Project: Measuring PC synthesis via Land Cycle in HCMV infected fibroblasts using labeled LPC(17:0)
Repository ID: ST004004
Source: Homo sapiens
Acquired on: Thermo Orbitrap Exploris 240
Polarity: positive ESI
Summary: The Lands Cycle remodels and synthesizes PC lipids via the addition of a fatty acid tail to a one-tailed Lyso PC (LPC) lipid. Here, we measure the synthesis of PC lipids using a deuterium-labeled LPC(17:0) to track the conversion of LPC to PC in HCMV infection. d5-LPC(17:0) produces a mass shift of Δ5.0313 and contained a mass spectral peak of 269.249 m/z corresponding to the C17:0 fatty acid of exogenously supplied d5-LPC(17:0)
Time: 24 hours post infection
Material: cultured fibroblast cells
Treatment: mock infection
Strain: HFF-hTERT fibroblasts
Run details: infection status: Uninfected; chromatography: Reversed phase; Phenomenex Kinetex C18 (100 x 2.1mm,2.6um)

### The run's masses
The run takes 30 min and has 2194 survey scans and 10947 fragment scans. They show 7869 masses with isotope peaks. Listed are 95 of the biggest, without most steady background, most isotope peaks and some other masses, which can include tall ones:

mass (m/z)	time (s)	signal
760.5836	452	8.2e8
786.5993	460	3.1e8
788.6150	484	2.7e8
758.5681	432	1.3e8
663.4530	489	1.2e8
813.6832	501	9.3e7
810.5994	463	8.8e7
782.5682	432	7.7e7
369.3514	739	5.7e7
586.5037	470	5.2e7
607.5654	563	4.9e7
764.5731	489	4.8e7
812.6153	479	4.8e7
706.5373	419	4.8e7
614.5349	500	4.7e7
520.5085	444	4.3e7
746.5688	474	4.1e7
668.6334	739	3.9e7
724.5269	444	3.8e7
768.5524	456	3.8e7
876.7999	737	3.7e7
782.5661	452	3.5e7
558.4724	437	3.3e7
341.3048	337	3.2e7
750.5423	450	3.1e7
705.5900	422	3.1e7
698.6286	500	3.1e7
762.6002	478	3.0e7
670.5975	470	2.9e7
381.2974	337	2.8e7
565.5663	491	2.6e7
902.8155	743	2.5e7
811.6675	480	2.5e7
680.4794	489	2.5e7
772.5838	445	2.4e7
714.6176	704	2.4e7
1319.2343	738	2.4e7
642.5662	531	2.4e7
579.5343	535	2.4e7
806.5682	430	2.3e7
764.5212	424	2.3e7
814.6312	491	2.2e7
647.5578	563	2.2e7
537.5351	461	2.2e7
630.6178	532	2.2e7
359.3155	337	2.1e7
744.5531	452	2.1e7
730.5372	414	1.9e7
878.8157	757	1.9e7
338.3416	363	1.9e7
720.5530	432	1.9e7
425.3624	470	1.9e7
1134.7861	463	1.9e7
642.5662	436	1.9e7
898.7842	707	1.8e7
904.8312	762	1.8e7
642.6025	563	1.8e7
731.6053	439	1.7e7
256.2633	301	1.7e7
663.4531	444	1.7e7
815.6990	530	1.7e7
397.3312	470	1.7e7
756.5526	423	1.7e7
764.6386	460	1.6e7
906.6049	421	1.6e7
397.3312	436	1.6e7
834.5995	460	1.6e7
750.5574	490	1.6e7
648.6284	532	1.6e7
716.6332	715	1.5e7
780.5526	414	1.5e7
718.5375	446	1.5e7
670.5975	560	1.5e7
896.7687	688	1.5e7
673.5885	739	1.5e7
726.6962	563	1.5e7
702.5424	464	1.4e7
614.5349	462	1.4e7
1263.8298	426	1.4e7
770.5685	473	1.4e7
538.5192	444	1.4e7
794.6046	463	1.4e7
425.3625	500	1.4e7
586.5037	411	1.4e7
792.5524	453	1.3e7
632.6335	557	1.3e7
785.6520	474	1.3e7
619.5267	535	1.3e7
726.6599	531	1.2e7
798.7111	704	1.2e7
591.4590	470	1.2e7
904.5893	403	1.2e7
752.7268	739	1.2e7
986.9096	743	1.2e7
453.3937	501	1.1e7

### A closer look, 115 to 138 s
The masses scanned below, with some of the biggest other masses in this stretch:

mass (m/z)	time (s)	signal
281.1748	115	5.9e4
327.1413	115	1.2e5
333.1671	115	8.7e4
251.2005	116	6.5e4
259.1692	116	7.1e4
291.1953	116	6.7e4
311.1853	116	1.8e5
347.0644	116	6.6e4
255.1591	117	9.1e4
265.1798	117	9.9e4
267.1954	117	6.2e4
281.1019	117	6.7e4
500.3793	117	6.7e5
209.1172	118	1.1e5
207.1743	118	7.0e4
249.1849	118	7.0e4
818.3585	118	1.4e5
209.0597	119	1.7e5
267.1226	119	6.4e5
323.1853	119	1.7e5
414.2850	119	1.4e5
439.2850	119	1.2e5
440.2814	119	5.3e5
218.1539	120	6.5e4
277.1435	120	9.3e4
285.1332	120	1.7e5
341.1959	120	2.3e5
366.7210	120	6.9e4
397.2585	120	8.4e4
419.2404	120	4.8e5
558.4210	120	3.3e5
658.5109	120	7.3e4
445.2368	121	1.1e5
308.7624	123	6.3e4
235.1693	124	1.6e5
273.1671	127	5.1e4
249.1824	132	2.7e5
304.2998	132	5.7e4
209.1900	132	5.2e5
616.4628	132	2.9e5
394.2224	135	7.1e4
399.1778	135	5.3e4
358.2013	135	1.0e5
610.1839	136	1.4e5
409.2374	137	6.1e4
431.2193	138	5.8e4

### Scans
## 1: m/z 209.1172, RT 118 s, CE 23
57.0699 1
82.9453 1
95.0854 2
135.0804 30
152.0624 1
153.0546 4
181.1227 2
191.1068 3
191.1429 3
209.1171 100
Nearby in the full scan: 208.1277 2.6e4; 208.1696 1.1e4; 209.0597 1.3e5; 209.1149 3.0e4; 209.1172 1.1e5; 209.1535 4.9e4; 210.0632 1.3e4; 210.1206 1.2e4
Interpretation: Composition C12H17O3+; not identified further. (p = 0.99).
Peak assignments:
- 57.0699: C4H9+
- 95.0854: C7H11+
- 135.0804: C9H11O+
- 153.0546: C8H9O3+
- 181.1227: C11H17O2+
- 191.1068: C12H15O2+
- 209.1171: precursor

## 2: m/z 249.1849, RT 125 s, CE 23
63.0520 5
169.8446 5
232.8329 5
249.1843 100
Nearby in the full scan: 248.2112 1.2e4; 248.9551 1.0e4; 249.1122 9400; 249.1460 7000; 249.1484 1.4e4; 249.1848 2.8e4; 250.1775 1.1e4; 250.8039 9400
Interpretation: Composition C16H25O2+; not identified further. A better scan would help confirm this. The spectrum may be mixed.

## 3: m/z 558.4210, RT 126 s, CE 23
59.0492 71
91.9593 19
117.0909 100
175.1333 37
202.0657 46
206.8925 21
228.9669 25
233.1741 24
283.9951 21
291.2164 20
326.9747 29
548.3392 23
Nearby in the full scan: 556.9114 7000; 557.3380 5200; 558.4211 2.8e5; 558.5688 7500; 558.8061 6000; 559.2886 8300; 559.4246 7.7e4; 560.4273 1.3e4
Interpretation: [M+NH4]+ of C27H56O10, probably PPG (9), CC(O)COC(C)COC(C)COC(C)COC(C)COC(C)COC(C)COC(C)COC(C)CO. (p = 0.77).
Ranked candidates for C27H56O10 [M+NH4]+:
- PPG (9), CC(O)COC(C)COC(C)COC(C)COC(C)COC(C)COC(C)COC(C)COC(C)CO, p=0.77
- none of these, p=0.23
Peak assignments:
- 59.0492: C3H7O+
- 117.0909: C6H13O2+
- 175.1333: C9H19O3+
- 233.1741: C12H25O4+
- 291.2164: C15H31O5+

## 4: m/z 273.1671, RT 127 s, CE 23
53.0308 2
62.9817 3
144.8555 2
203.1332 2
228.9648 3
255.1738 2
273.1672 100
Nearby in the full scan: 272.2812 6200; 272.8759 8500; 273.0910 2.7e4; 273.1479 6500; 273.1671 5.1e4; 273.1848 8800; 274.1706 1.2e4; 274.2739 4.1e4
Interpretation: Best ion formula, uncertain: C18H23O2+. What was isolated is the M+2 isotope of that ion.

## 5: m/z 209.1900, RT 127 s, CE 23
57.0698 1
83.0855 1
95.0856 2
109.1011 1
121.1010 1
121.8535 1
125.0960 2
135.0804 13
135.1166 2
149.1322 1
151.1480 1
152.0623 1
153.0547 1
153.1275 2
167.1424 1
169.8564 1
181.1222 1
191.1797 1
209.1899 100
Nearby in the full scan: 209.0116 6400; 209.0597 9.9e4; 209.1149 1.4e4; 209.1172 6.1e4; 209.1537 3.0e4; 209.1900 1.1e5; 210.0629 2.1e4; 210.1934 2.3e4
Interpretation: Composition C14H25O+; not identified further. The spectrum may be mixed.

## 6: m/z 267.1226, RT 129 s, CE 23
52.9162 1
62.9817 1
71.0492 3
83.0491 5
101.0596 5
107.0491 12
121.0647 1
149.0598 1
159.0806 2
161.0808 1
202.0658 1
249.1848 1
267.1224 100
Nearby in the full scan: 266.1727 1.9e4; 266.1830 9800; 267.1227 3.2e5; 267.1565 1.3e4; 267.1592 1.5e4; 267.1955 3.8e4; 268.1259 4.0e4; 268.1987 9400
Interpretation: Composition C14H19O5+; not identified further. (p = 0.99).
Peak assignments:
- 71.0492: C4H7O+
- 83.0491: C5H7O+
- 101.0596: C5H9O2+
- 107.0491: C7H7O+
- 121.0647: C8H9O+
- 149.0598: C9H9O2+
- 159.0806: C11H11O+
- 161.0808: C7H13O4+
- 267.1224: precursor

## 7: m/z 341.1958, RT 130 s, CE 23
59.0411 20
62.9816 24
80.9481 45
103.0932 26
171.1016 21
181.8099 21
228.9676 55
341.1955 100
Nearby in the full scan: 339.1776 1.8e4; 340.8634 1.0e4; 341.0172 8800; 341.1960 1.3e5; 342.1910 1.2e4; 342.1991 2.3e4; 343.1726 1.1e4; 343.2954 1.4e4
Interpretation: Best ion formula, uncertain: C18H29O6+. Another ion of the same compound would help confirm this. Much of the strong signal is not assigned to this ion.

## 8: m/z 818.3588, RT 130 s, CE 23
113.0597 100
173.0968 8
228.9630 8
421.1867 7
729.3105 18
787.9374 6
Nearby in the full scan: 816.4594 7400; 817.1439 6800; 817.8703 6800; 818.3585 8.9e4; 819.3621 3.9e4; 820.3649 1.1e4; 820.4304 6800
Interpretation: Best ion formula, uncertain: C41H56NO16+. (p = 0.57).
Peak assignments:
- 113.0597: C6H9O2+
- 173.0968: C12H13O+
- 421.1867: C22H29O8+
- 729.3105: C38H49O14+

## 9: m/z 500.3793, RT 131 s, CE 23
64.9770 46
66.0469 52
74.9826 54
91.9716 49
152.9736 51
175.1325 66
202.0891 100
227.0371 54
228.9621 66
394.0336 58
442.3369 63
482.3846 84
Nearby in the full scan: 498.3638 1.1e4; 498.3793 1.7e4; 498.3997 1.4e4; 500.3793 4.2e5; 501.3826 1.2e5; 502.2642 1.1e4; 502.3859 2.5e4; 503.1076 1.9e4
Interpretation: Best ion formula, uncertain: C24H54NO9+. A better scan would help confirm this.

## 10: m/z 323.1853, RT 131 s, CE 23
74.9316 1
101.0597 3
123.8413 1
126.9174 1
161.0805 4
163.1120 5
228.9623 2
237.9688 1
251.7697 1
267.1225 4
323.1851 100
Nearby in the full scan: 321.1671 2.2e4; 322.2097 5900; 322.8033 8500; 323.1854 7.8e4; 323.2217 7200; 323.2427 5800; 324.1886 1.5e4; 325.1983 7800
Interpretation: Best ion formula, uncertain: C18H27O5+. A better scan would help confirm this. (p = 0.80).
Peak assignments:
- 101.0597: C5H9O2+
- 161.0805: C7H13O4+
- 163.1120: C11H15O+
- 267.1225: C14H19O5+
- 323.1851: precursor

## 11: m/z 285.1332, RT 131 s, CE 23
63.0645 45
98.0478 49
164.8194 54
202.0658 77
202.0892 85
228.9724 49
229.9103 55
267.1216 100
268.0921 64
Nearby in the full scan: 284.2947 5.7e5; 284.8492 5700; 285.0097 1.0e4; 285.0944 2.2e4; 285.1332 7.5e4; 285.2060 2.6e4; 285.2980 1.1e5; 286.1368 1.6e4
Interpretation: Composition C14H21O6+; not identified further. A better scan would help confirm this. The spectrum may be mixed.

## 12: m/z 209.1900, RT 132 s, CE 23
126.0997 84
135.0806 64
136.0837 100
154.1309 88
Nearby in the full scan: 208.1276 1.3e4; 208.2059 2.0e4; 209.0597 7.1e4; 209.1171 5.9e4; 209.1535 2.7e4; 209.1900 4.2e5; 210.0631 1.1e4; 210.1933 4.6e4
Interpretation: Best ion formula, uncertain: C14H25O+. A better scan would help confirm this. Much of the strong signal is not assigned to this ion.

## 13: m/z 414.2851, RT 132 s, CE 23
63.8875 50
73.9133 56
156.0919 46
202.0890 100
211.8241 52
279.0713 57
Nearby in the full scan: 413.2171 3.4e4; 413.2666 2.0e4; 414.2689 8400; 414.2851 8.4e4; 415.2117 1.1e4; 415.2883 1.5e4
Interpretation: Best ion formula, uncertain: C22H40NO6+. Another ion of the same compound would help confirm this. Much of the strong signal is not assigned to this ion.

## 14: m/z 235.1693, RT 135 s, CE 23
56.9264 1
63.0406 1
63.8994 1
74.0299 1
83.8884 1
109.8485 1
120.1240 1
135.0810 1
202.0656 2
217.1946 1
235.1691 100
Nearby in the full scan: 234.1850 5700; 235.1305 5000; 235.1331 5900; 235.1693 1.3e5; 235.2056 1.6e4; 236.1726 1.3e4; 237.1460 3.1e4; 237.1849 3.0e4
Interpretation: Composition C15H23O2+; not identified further. A better scan would help confirm this.

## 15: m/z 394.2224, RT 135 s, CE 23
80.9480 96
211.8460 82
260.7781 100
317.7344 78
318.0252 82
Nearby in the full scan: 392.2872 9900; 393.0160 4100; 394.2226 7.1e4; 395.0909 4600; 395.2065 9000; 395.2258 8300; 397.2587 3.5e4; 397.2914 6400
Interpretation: Best ion formula, uncertain: C21H32NO6+. Another ion of the same compound would help confirm this. Much of the strong signal is not assigned to this ion.

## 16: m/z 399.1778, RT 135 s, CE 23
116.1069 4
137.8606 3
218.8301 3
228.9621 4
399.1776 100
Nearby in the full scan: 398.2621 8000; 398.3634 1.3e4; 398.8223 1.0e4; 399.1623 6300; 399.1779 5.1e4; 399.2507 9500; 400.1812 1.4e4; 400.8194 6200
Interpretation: Best ion formula, uncertain: C21H28NaO6+. A better scan would help confirm this.

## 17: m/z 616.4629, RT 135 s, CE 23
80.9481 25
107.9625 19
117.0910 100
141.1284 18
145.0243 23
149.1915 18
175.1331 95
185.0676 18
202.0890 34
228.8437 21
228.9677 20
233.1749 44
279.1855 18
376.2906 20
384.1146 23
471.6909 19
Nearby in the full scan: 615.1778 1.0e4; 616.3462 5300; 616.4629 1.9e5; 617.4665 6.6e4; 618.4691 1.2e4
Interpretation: Composition C30H66NO11+; not identified further. A better scan would help confirm this.

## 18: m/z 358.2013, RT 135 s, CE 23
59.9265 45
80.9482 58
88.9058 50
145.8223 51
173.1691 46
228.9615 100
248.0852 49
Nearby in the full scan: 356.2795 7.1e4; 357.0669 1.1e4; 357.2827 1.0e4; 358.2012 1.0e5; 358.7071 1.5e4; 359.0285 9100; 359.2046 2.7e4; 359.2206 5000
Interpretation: Best ion formula, uncertain: C21H28NO4+. A better scan would help confirm this. Much of the strong signal is not assigned to this ion.

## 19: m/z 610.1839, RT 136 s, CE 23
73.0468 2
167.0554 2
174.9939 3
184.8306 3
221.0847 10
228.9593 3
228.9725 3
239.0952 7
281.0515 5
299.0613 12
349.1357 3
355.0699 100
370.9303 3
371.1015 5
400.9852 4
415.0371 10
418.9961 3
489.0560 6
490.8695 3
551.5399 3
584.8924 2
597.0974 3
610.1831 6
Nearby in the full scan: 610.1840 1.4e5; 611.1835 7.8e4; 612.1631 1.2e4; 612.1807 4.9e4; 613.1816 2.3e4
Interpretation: Reads as siloxane background ion. (p = 0.95)

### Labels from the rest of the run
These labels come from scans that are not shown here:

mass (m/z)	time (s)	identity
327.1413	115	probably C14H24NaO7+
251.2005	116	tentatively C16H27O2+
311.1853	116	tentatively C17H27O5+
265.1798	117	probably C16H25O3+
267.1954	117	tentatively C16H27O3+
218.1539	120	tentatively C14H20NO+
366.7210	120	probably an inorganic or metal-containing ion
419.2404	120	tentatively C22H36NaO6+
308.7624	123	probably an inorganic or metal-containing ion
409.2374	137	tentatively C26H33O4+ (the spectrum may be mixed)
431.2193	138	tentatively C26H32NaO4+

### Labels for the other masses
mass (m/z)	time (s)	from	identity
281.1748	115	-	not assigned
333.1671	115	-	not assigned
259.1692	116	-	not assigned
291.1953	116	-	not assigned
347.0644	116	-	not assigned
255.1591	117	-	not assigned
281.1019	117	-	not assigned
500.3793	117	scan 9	tentatively C24H54NO9+
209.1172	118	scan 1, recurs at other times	C12H17O3+ (perhaps background, or a peak's tail)
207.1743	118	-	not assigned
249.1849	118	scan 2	probably C16H25O2+ (the spectrum may be mixed)
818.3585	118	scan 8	tentatively C41H56NO16+
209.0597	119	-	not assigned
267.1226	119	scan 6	C14H19O5+
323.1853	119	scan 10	tentatively C18H27O5+
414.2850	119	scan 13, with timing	probably [M+NH4]+ of the molecule that gives 419.2404 (tentatively C22H36O6)
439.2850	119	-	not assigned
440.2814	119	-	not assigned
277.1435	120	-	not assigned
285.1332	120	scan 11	probably C14H21O6+ (the spectrum may be mixed)
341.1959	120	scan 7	tentatively C18H29O6+ (the spectrum may be mixed)
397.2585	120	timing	probably [M+H]+ of the molecule that gives 419.2404 (tentatively C22H36O6)
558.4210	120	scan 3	likely PPG (9), C27H56O10 [M+NH4]+, usually a lab contaminant
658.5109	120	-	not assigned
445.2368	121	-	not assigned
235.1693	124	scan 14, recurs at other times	probably C15H23O2+ (perhaps background, or a peak's tail)
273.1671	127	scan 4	perhaps an isotope peak of C18H23O2+
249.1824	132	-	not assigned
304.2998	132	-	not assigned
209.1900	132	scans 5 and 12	probably C14H25O+ (the spectrum may be mixed)
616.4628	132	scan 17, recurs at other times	probably C30H66NO11+ (perhaps background, or a peak's tail)
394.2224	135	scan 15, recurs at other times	tentatively C21H32NO6+ (the spectrum may be mixed) (perhaps background, or a peak's tail)
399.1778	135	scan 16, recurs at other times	tentatively C21H28NaO6+ (perhaps background, or a peak's tail)
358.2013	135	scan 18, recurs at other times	tentatively C21H28NO4+ (the spectrum may be mixed) (perhaps background, or a peak's tail)
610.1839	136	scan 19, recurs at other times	probably a siloxane background ion (perhaps background, or a peak's tail)

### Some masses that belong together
- At 120 s, 3 masses probably come from one molecule, C22H36O6: 419.2404 [M+Na]+, 397.2585 [M+H]+ and 414.2850 [M+NH4]+.